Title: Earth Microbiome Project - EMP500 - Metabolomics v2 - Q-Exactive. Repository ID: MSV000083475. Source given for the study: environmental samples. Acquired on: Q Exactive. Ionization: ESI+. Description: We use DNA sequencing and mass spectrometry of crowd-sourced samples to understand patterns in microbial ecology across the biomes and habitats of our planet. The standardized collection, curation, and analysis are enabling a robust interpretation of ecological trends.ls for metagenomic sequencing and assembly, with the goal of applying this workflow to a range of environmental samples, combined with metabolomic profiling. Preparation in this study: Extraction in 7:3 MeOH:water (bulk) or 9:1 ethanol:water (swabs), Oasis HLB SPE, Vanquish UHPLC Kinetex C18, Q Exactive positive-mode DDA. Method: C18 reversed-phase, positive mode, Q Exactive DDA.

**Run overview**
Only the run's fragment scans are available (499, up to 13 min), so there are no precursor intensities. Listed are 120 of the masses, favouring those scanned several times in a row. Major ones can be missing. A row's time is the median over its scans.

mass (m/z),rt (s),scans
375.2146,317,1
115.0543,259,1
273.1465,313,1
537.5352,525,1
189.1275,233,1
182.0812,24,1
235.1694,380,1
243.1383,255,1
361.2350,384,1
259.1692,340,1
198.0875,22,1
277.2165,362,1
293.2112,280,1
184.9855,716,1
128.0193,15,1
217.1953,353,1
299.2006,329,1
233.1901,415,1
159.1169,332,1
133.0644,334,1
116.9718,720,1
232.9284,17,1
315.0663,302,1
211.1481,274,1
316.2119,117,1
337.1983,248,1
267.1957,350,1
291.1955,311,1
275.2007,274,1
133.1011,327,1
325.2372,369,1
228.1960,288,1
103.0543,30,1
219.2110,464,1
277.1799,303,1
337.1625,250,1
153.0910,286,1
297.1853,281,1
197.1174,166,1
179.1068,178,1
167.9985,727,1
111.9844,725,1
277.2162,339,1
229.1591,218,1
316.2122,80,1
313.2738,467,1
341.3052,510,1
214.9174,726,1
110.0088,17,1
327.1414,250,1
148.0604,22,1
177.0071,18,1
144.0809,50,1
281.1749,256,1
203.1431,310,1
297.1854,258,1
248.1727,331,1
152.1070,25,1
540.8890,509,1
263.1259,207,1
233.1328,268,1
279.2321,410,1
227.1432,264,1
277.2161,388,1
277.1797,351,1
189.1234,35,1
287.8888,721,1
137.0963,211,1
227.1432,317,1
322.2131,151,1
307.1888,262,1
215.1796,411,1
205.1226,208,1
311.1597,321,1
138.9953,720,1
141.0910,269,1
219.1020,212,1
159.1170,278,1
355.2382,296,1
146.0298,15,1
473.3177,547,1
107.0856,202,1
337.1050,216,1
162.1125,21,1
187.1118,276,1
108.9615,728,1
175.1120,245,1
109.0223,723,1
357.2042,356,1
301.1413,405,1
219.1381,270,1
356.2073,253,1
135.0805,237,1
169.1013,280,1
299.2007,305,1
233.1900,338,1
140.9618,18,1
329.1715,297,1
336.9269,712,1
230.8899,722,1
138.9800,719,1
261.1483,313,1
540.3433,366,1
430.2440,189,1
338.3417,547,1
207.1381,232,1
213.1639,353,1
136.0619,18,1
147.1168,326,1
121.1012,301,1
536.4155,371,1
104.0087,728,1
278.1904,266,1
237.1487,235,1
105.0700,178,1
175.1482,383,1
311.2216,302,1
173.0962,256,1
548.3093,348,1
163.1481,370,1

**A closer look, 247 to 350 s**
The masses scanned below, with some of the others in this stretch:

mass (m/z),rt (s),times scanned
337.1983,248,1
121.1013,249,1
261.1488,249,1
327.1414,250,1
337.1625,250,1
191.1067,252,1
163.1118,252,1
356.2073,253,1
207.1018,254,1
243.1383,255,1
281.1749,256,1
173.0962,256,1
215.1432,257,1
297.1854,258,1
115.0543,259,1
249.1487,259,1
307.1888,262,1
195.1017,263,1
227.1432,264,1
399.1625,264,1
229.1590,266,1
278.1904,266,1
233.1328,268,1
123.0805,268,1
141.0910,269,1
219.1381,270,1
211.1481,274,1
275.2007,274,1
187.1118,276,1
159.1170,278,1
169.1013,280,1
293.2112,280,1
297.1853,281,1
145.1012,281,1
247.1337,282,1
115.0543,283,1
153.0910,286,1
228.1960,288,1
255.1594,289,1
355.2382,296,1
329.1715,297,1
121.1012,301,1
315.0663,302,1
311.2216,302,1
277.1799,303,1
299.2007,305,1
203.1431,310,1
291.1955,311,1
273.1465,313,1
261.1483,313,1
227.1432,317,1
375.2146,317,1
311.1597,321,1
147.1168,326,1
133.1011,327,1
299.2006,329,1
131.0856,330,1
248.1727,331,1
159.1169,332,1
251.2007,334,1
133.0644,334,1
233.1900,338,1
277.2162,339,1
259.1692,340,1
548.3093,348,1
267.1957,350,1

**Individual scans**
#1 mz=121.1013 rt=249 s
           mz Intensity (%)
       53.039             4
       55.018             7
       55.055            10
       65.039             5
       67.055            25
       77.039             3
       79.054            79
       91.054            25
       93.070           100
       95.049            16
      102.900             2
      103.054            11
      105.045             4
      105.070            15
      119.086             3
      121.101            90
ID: The ion is C9H13+.
Peak formulas, by exact mass:
55.055: C4H7+ (C5H6 lost)
65.039: C5H5+ (C4H8 lost)
67.055: C5H7+ (C4H6 lost)
79.054: C6H7+ (C3H6 lost)
91.054: C7H7+ (C2H6 lost)
93.070: C7H9+ (C2H4 lost)
105.070: C8H9+ (CH4 lost)
121.101: C9H13+ precursor

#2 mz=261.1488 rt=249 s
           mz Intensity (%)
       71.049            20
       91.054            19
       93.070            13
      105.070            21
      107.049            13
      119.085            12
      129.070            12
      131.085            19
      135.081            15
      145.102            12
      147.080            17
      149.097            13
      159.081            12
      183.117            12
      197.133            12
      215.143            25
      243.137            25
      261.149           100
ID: The ion is C16H21O3+.
Peak formulas, by exact mass:
71.049: C4H7O+ (C12H14O2 lost)
91.054: C7H7+ (C9H14O3 lost)
93.070: C7H9+ (C9H12O3 lost)
105.070: C8H9+ (C8H12O3 lost)
107.049: C7H7O+ (C9H14O2 lost)
119.085: C9H11+ (C7H10O3 lost)
129.070: C10H9+ (C6H12O3 lost)
131.085: C10H11+ (C6H10O3 lost)
135.081: C9H11O+ (C7H10O2 lost)
145.102: C11H13+ (C5H8O3 lost)
147.080: C10H11O+ (C6H10O2 lost)
149.097: C10H13O+ (C6H8O2 lost)
159.081: C11H11O+ (C5H10O2 lost)
183.117: C14H15+ (C2H6O3 lost)
197.133: C15H17+ (CH2O2 + H2O lost)
215.143: C15H19O+ (CH2O2 lost)
243.137: C16H19O2+ (H2O lost)
261.149: C16H21O3+ precursor

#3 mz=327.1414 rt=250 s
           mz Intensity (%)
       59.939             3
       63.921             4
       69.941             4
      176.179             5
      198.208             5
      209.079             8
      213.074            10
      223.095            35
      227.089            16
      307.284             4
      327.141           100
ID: Likely formula C14H24O7 ([M+Na]+, ion C14H24NaO7+).
Peak formulas, by exact mass:
209.079: C9H14NaO4+ (C5H10O3 lost)
213.074: C8H14NaO5+ (C6H10O2 lost)
223.095: C10H16NaO4+ (C4H8O3 lost)
227.089: C9H16NaO5+ (C5H8O2 lost)
327.141: C14H24NaO7+ precursor
Ranked candidates for C14H24O7 [M+Na]+:
CCOC(=O)CC(C)OC(=O)CC(C)OC(=O)CC(C)O 0.23
6-[4-(4-hydroxybutanoyloxy)butanoyloxy]hexanoic acid, O=C(O)CCCCCOC(=O)CCCOC(=O)CCCO 0.03
other 0.74

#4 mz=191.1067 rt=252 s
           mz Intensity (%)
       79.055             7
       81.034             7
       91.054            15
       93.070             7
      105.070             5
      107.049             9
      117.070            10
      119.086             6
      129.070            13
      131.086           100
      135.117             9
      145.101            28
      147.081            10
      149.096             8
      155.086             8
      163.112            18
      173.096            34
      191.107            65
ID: The ion is C12H15O2+.
Peak formulas, by exact mass:
79.055: C6H7+ (C6H8O2 lost)
81.034: C5H5O+ (C7H10O lost)
91.054: C7H7+ (C5H8O2 lost)
93.070: C7H9+ (C5H6O2 lost)
105.070: C8H9+ (C4H6O2 lost)
107.049: C7H7O+ (C5H8O lost)
117.070: C9H9+ (C3H6O2 lost)
119.086: C9H11+ (C3H4O2 lost)
129.070: C10H9+ (C2H6O2 lost)
131.086: C10H11+ (C2H4O2 lost)
135.117: C10H15+ (C2O2 lost)
145.101: C11H13+ (CH2O2 lost)
147.081: C10H11O+ (C2H4O lost)
149.096: C10H13O+ (C2H2O lost)
155.086: C12H11+ (2 H2O lost)
163.112: C11H15O+ (CO lost)
173.096: C12H13O+ (H2O lost)
191.107: C12H15O2+ precursor

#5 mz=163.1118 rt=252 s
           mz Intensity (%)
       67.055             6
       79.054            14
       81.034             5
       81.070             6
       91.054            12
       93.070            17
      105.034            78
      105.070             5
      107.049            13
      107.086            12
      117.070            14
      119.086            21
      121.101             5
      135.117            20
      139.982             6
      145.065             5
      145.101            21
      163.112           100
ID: The ion is C11H15O+.
Peak formulas, by exact mass:
67.055: C5H7+ (C6H8O lost)
79.054: C6H7+ (C5H8O lost)
81.034: C5H5O+ (C6H10 lost)
81.070: C6H9+ (C5H6O lost)
91.054: C7H7+ (C4H8O lost)
93.070: C7H9+ (C4H6O lost)
105.034: C7H5O+ (C4H10 lost)
105.070: C8H9+ (C3H6O lost)
107.049: C7H7O+ (C4H8 lost)
107.086: C8H11+ (C3H4O lost)
117.070: C9H9+ (C2H6O lost)
119.086: C9H11+ (C2H4O lost)
121.101: C9H13+ (C2H2O lost)
135.117: C10H15+ (CO lost)
145.101: C11H13+ (H2O lost)
163.112: C11H15O+ precursor

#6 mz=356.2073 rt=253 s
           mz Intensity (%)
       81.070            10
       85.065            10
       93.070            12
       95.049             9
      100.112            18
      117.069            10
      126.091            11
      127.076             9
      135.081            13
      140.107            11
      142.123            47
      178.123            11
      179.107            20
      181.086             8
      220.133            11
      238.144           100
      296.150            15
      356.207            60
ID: Tentative formulas, best first: C18H30NO6+ 0.85. Under C18H30NO6+: assigned product ions: 296.150 C15H22NO5+, 238.144 C13H20NO3+, 220.133 C13H18NO2+, 181.086 C10H13O3+, 179.107 C11H15O2+, 178.123 C11H16NO+, 135.081 C9H11O+, 127.076 C7H11O2+, 117.069 C9H9+, 95.049 C6H7O+, 93.070 C7H9+, 85.065 C5H9O+, 81.070 C6H9+.

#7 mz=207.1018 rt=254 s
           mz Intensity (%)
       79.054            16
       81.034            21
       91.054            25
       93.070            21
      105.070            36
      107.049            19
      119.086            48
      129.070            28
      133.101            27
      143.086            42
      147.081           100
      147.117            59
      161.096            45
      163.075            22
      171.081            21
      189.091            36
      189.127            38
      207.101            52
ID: The ion is C12H15O3+.
Peak formulas, by exact mass:
79.054: C6H7+ (C6H8O3 lost)
81.034: C5H5O+ (C7H10O2 lost)
91.054: C7H7+ (C5H8O3 lost)
93.070: C7H9+ (C5H6O3 lost)
105.070: C8H9+ (C4H6O3 lost)
107.049: C7H7O+ (C5H8O2 lost)
119.086: C9H11+ (C3H4O3 lost)
129.070: C10H9+ (C2H6O3 lost)
133.101: C10H13+ (C2H2O3 lost)
143.086: C11H11+ (CH2O2 + H2O lost)
147.081: C10H11O+ (C2H4O2 lost)
161.096: C11H13O+ (CH2O2 lost)
163.075: C10H11O2+ (C2H4O lost)
171.081: C12H11O+ (2 H2O lost)
189.091: C12H13O2+ (H2O lost)
207.101: C12H15O3+ precursor

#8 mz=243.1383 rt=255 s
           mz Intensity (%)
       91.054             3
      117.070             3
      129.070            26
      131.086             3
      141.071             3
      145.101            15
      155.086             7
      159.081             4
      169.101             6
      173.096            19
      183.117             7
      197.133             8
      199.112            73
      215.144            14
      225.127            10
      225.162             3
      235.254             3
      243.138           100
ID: The ion is C16H19O2+.
Peak formulas, by exact mass:
91.054: C7H7+ (C9H12O2 lost)
117.070: C9H9+ (C7H10O2 lost)
129.070: C10H9+ (C6H10O2 lost)
131.086: C10H11+ (C6H8O2 lost)
145.101: C11H13+ (C5H6O2 lost)
155.086: C12H11+ (C4H8O2 lost)
159.081: C11H11O+ (C5H8O lost)
169.101: C13H13+ (C3H6O2 lost)
173.096: C12H13O+ (C4H6O lost)
183.117: C14H15+ (C2H4O2 lost)
197.133: C15H17+ (CH2O2 lost)
199.112: C14H15O+ (C2H4O lost)
215.144: C15H19O+ (CO lost)
225.127: C16H17O+ (H2O lost)
243.138: C16H19O2+ precursor

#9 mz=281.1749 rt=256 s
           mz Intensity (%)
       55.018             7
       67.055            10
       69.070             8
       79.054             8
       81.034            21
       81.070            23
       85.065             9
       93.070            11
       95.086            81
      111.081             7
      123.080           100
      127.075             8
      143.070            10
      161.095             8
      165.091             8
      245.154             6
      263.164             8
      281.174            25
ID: The ion is C16H25O4+.
Peak formulas, by exact mass:
55.018: C3H3O+
67.055: C5H7+
69.070: C5H9+
79.054: C6H7+
81.034: C5H5O+
81.070: C6H9+
85.065: C5H9O+ (C11H16O3 lost)
93.070: C7H9+ (C9H16O4 lost)
95.086: C7H11+ (C9H14O4 lost)
111.081: C7H11O+ (C9H14O3 lost)
123.080: C8H11O+ (C8H14O3 lost)
127.075: C7H11O2+ (C9H14O2 lost)
143.070: C7H11O3+ (C9H14O lost)
161.095: C11H13O+ (C5H12O3 lost)
165.091: C10H13O2+ (C6H12O2 lost)
245.154: C16H21O2+ (2 H2O lost)
263.164: C16H23O3+ (H2O lost)
281.174: C16H25O4+ precursor

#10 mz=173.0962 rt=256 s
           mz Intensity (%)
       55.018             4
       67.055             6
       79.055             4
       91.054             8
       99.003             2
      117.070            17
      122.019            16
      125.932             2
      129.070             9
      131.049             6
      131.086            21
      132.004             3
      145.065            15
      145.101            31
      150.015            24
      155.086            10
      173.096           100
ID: The ion is C12H13O+.
Peak formulas, by exact mass:
55.018: C3H3O+ (C9H10 lost)
67.055: C5H7+ (C7H6O lost)
79.055: C6H7+ (C6H6O lost)
91.054: C7H7+ (C5H6O lost)
117.070: C9H9+ (C3H4O lost)
129.070: C10H9+ (C2H4O lost)
131.049: C9H7O+ (C3H6 lost)
131.086: C10H11+ (C2H2O lost)
145.065: C10H9O+ (C2H4 lost)
145.101: C11H13+ (CO lost)
155.086: C12H11+ (H2O lost)
173.096: C12H13O+ precursor

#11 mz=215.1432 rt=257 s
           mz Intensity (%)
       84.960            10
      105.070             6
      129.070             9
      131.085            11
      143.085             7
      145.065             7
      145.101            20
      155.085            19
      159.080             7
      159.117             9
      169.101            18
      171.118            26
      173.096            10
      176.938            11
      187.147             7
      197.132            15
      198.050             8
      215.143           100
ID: The ion is C15H19O+.
Peak formulas, by exact mass:
105.070: C8H9+ (C7H10O lost)
129.070: C10H9+ (C5H10O lost)
131.085: C10H11+ (C5H8O lost)
143.085: C11H11+ (C4H8O lost)
145.065: C10H9O+ (C5H10 lost)
145.101: C11H13+ (C4H6O lost)
155.085: C12H11+ (C3H8O lost)
159.080: C11H11O+ (C4H8 lost)
159.117: C12H15+ (C3H4O lost)
169.101: C13H13+ (C2H6O lost)
171.118: C13H15+ (C2H4O lost)
173.096: C12H13O+ (C3H6 lost)
187.147: C14H19+ (CO lost)
197.132: C15H17+ (H2O lost)
215.143: C15H19O+ precursor

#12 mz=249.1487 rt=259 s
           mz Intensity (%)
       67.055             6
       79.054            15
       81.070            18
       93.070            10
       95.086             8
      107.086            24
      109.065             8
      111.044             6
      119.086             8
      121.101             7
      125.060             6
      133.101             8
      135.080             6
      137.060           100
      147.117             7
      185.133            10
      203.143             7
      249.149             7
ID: Likely formula C15H20O3 ([M+H]+, ion C15H21O3+).
Peak formulas, by exact mass:
67.055: C5H7+ (C10H14O3 lost)
79.054: C6H7+ (C9H14O3 lost)
81.070: C6H9+ (C9H12O3 lost)
93.070: C7H9+ (C8H12O3 lost)
95.086: C7H11+ (C8H10O3 lost)
107.086: C8H11+ (C7H10O3 lost)
109.065: C7H9O+ (C8H12O2 lost)
111.044: C6H7O2+ (C9H14O lost)
119.086: C9H11+ (C6H10O3 lost)
121.101: C9H13+ (C6H8O3 lost)
125.060: C7H9O2+ (C8H12O lost)
133.101: C10H13+ (C5H8O3 lost)
135.080: C9H11O+ (C6H10O2 lost)
137.060: C8H9O2+ (C7H12O lost)
147.117: C11H15+ (C4H6O3 lost)
185.133: C14H17+ (CH2O2 + H2O lost)
203.143: C14H19O+ (CH2O2 lost)
249.149: C15H21O3+ precursor

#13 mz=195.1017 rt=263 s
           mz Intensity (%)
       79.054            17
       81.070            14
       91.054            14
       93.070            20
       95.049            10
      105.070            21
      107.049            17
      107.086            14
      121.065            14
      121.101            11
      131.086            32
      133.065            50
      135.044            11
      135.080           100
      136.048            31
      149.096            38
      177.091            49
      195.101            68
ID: The ion is C11H15O3+.
Peak formulas, by exact mass:
79.054: C6H7+ (C5H8O3 lost)
81.070: C6H9+ (C5H6O3 lost)
91.054: C7H7+ (C4H8O3 lost)
93.070: C7H9+ (C4H6O3 lost)
95.049: C6H7O+ (C5H8O2 lost)
105.070: C8H9+ (C3H6O3 lost)
107.049: C7H7O+ (C4H8O2 lost)
107.086: C8H11+ (C3H4O3 lost)
121.065: C8H9O+ (C3H6O2 lost)
121.101: C9H13+ (C2H2O3 lost)
131.086: C10H11+ (CH2O2 + H2O lost)
133.065: C9H9O+ (C2H6O2 lost)
135.044: C8H7O2+ (C3H8O lost)
135.080: C9H11O+ (C2H4O2 lost)
149.096: C10H13O+ (CH2O2 lost)
177.091: C11H13O2+ (H2O lost)
195.101: C11H15O3+ precursor

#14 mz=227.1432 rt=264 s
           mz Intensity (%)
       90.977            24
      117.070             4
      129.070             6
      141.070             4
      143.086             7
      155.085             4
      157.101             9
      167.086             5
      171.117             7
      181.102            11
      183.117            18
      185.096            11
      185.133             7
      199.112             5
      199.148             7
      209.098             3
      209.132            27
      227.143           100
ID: The ion is C16H19O+.
Peak formulas, by exact mass:
117.070: C9H9+ (C7H10O lost)
129.070: C10H9+ (C6H10O lost)
141.070: C11H9+ (C5H10O lost)
143.086: C11H11+ (C5H8O lost)
155.085: C12H11+ (C4H8O lost)
157.101: C12H13+ (C4H6O lost)
167.086: C13H11+ (C3H8O lost)
171.117: C13H15+ (C3H4O lost)
181.102: C14H13+ (C2H6O lost)
183.117: C14H15+ (C2H4O lost)
185.096: C13H13O+ (C3H6 lost)
185.133: C14H17+ (C2H2O lost)
199.112: C14H15O+ (C2H4 lost)
199.148: C15H19+ (CO lost)
209.132: C16H17+ (H2O lost)
227.143: C16H19O+ precursor

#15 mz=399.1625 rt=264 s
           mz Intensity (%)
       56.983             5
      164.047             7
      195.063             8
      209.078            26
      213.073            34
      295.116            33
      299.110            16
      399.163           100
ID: Likely formula C17H28O9 ([M+Na]+, ion C17H28NaO9+). Likely class: Carboxylic acids and derivatives.
Peak formulas, by exact mass:
164.047: C9H8O3+•
195.063: C8H12NaO4+
209.078: C9H14NaO4+ (C8H14O5 lost)
213.073: C8H14NaO5+ (C9H14O4 lost)
295.116: C13H20NaO6+ (C4H8O3 lost)
299.110: C12H20NaO7+ (C5H8O2 lost)
399.163: C17H28NaO9+ precursor
Ranked candidates for C17H28O9 [M+Na]+:
COC(=O)CC(C)OC(=O)CC(C)OC(=O)CC(C)OC(=O)CC(C)O (in silico) 0.20
other 0.80

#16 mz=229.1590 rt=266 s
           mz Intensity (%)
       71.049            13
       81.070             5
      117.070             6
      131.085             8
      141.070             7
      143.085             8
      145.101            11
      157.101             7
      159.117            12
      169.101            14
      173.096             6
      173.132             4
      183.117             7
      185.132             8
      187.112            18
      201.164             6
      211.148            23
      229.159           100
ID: The ion is C16H21O+.
Peak formulas, by exact mass:
71.049: C4H7O+ (C12H14 lost)
81.070: C6H9+ (C10H12O lost)
117.070: C9H9+ (C7H12O lost)
131.085: C10H11+ (C6H10O lost)
141.070: C11H9+ (C5H12O lost)
143.085: C11H11+ (C5H10O lost)
145.101: C11H13+ (C5H8O lost)
157.101: C12H13+ (C4H8O lost)
159.117: C12H15+ (C4H6O lost)
169.101: C13H13+ (C3H8O lost)
173.096: C12H13O+ (C4H8 lost)
173.132: C13H17+ (C3H4O lost)
183.117: C14H15+ (C2H6O lost)
185.132: C14H17+ (C2H4O lost)
187.112: C13H15O+ (C3H6 lost)
201.164: C15H21+ (CO lost)
211.148: C16H19+ (H2O lost)
229.159: C16H21O+ precursor

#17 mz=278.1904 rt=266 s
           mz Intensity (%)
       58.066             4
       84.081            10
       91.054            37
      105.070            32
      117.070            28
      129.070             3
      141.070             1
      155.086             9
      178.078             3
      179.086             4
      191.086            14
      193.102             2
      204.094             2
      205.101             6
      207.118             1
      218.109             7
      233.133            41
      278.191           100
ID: C20H23N, seen as [M+H]+. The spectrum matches Amitriptyline, CN(C)CCC=C1c2ccccc2CCc2ccccc21 (MSI level 2). Regioisomers cannot be ruled out by MS2. (Benzenoids > Dibenzocycloheptenes).
Peak formulas, by exact mass:
58.066: C3H8N+ dimethyliminium
84.081: C5H10N+ (C15H14 lost)
91.054: C7H7+ benzyl/tropylium
105.070: C8H9+ (C12H15N lost)
117.070: C9H9+ (C11H15N lost)
129.070: C10H9+ (C10H15N lost)
141.070: C11H9+ (C9H15N lost)
155.086: C12H11+ (C8H13N lost)
179.086: C14H11+ (C6H13N lost)
191.086: C15H11+ (C5H13N lost)
193.102: C15H13+ (C5H11N lost)
205.101: C16H13+ (C4H11N lost)
207.118: C16H15+ (C4H9N lost)
218.109: C17H14+•
233.133: C18H17+ (C2H7N lost)
278.191: C20H24N+ precursor

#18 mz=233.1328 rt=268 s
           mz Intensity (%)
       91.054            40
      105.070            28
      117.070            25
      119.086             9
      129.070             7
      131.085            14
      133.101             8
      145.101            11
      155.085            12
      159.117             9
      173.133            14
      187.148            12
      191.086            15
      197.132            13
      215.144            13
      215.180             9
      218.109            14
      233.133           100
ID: The ion is C18H17+.
Peak formulas, by exact mass:
91.054: C7H7+ (C11H10 lost)
105.070: C8H9+ (C10H8 lost)
117.070: C9H9+ (C9H8 lost)
119.086: C9H11+ (C9H6 lost)
129.070: C10H9+ (C8H8 lost)
131.085: C10H11+ (C8H6 lost)
133.101: C10H13+ (C8H4 lost)
145.101: C11H13+ (C7H4 lost)
155.085: C12H11+ (C6H6 lost)
191.086: C15H11+ (C3H6 lost)
218.109: C17H14+•
233.133: C18H17+ precursor

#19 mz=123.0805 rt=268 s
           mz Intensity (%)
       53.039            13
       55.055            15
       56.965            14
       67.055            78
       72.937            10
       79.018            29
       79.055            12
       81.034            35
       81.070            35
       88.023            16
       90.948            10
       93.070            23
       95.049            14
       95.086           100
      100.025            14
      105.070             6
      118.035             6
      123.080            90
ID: The ion is C8H11O+. May be an in-source fragment.
Peak formulas, by exact mass:
53.039: C4H5+ (C4H6O lost)
55.055: C4H7+ (C4H4O lost)
67.055: C5H7+ (C3H4O lost)
79.018: C5H3O+ (C3H8 lost)
79.055: C6H7+ (C2H4O lost)
81.034: C5H5O+ (C3H6 lost)
81.070: C6H9+ (C2H2O lost)
93.070: C7H9+ (CH2O lost)
95.049: C6H7O+ (C2H4 lost)
95.086: C7H11+ (CO lost)
105.070: C8H9+ (H2O lost)
123.080: C8H11O+ precursor

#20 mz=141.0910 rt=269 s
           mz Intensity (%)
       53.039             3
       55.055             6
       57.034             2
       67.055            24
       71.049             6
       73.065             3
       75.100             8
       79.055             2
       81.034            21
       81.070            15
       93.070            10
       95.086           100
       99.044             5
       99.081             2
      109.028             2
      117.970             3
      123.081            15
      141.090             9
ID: Likely formula C8H12O2 ([M+H]+, ion C8H13O2+).
Peak formulas, by exact mass:
55.055: C4H7+ (C4H6O2 lost)
67.055: C5H7+ (C3H6O2 lost)
71.049: C4H7O+ (C4H6O lost)
81.034: C5H5O+ (C3H8O lost)
81.070: C6H9+ (C2H4O2 lost)
93.070: C7H9+ (CH4O2 lost)
95.086: C7H11+ (CH2O2 lost)
99.044: C5H7O2+ (C3H6 lost)
123.081: C8H11O+ (H2O lost)
141.090: C8H13O2+ precursor

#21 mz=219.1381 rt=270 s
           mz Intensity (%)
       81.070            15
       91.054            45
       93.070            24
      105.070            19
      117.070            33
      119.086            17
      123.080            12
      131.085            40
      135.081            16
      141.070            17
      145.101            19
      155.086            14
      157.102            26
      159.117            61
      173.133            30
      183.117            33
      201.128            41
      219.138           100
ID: The ion is C14H19O2+.
Peak formulas, by exact mass:
81.070: C6H9+ (C8H10O2 lost)
91.054: C7H7+ (C7H12O2 lost)
93.070: C7H9+ (C7H10O2 lost)
105.070: C8H9+ (C6H10O2 lost)
117.070: C9H9+ (C5H10O2 lost)
119.086: C9H11+ (C5H8O2 lost)
123.080: C8H11O+ (C6H8O lost)
131.085: C10H11+ (C4H8O2 lost)
135.081: C9H11O+ (C5H8O lost)
141.070: C11H9+
145.101: C11H13+ (C3H6O2 lost)
155.086: C12H11+
157.102: C12H13+ (C2H6O2 lost)
159.117: C12H15+ (C2H4O2 lost)
173.133: C13H17+ (CH2O2 lost)
183.117: C14H15+ (2 H2O lost)
201.128: C14H17O+ (H2O lost)
219.138: C14H19O2+ precursor

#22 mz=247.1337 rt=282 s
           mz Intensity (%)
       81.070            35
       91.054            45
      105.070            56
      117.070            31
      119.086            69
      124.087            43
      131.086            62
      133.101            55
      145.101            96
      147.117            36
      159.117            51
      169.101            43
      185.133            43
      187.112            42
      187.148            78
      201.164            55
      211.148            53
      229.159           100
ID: The ion is C15H19O3+.
Peak formulas, by exact mass:
81.070: C6H9+ (C9H10O3 lost)
91.054: C7H7+ (C8H12O3 lost)
105.070: C8H9+ (C7H10O3 lost)
117.070: C9H9+ (C6H10O3 lost)
119.086: C9H11+ (C6H8O3 lost)
131.086: C10H11+ (C5H8O3 lost)
133.101: C10H13+ (C5H6O3 lost)
145.101: C11H13+ (C4H6O3 lost)
147.117: C11H15+ (C4H4O3 lost)
159.117: C12H15+ (C3H4O3 lost)
169.101: C13H13+ (C2H6O3 lost)
185.133: C14H17+ (CH2O3 lost)
187.112: C13H15O+ (C2H4O2 lost)

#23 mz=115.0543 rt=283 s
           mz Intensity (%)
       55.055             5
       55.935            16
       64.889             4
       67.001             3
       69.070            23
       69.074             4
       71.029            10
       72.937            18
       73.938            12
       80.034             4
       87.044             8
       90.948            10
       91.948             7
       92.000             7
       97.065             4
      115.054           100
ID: Reads as inorganic or metal-containing ion. A better scan would help confirm this.

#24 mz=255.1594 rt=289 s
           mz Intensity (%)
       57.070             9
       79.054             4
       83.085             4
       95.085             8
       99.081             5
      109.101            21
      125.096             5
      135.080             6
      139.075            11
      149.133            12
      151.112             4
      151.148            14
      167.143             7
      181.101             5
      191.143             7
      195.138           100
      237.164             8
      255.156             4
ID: Likely formula C14H22O4 ([M+H]+, ion C14H23O4+).
Peak formulas, by exact mass:
57.070: C4H9+ (C10H14O4 lost)
79.054: C6H7+ (C8H16O4 lost)
83.085: C6H11+ (C8H12O4 lost)
95.085: C7H11+ (C7H12O4 lost)
99.081: C6H11O+ (C8H12O3 lost)
109.101: C8H13+ (C6H10O4 lost)
125.096: C8H13O+ (C6H10O3 lost)
135.080: C9H11O+ (C5H12O3 lost)
139.075: C8H11O2+ (C6H12O2 lost)
149.133: C11H17+ (C3H6O4 lost)
151.112: C10H15O+ (C4H8O3 lost)
151.148: C11H19+ (C3H4O4 lost)
167.143: C11H19O+ (C3H4O3 lost)
191.143: C13H19O+ (CH2O2 + H2O lost)
195.138: C12H19O2+ (C2H4O2 lost)

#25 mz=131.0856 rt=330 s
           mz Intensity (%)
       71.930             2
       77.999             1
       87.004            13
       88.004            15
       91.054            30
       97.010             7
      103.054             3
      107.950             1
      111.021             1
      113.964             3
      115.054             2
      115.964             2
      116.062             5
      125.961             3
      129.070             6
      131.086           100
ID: Best ion formula, uncertain: C10H11+.

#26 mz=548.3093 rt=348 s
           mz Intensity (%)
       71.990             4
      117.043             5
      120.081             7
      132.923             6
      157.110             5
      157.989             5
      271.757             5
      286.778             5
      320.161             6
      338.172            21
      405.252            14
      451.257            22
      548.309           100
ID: Likely formula C30H43N3O5 ([M+Na]+, ion C30H43N3NaO5+). This ion alone may not settle the call.
Peak formulas, by exact mass:
117.043: C5H6N2Na+
120.081: C8H10N+
338.172: C16H24N3O5+
405.252: C24H34N2NaO2+ (C6H9NO3 lost)
451.257: C25H36N2NaO4+ (C5H7NO lost)
548.309: C30H43N3NaO5+ precursor

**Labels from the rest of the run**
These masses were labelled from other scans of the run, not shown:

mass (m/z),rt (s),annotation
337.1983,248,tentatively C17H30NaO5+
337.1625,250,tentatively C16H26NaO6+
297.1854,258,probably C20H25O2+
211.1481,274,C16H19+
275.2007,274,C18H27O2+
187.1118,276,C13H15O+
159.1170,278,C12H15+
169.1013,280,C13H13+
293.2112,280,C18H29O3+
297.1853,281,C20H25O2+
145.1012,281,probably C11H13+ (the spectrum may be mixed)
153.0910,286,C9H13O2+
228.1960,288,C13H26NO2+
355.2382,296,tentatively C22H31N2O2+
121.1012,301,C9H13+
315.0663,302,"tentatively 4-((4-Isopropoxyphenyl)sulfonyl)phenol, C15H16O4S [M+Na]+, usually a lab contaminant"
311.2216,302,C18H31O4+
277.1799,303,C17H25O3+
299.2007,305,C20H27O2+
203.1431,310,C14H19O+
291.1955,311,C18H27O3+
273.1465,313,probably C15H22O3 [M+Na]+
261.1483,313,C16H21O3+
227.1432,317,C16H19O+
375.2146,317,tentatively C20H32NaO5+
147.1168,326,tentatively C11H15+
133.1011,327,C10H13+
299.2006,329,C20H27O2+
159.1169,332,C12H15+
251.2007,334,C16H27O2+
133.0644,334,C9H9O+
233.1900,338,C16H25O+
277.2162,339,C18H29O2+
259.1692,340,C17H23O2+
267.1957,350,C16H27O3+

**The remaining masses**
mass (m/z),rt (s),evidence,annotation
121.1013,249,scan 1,C9H13+
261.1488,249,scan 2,C16H21O3+
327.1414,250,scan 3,probably C14H24O7 [M+Na]+
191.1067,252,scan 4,C12H15O2+
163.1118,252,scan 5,C11H15O+
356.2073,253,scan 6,unknown
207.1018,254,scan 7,C12H15O3+
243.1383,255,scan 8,C16H19O2+
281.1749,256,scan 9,C16H25O4+
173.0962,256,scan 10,C12H13O+
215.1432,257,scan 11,C15H19O+
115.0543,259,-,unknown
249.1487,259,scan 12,probably C15H20O3 [M+H]+
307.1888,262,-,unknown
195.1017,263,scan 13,C11H15O3+
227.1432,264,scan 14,C16H19O+
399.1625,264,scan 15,probably C17H28O9 [M+Na]+
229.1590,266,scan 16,C16H21O+
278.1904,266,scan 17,"putatively Amitriptyline, C20H23N [M+H]+"
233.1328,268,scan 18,C18H17+
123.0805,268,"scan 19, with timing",probably [M+H-H2O]+ of the molecule that gives 141.0910 (C8H12O2)
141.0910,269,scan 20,probably C8H12O2 [M+H]+
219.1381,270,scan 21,C14H19O2+
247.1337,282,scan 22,C15H19O3+
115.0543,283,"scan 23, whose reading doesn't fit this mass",unknown
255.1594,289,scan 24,probably C14H22O4 [M+H]+
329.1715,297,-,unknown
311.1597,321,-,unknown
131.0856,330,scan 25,tentatively C10H11+
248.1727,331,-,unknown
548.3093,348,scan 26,probably C30H43N3O5 [M+Na]+

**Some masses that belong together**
- At 269 s, 2 masses probably come from one molecule, C8H12O2: 141.0910 [M+H]+ and 123.0805 [M+H-H2O]+.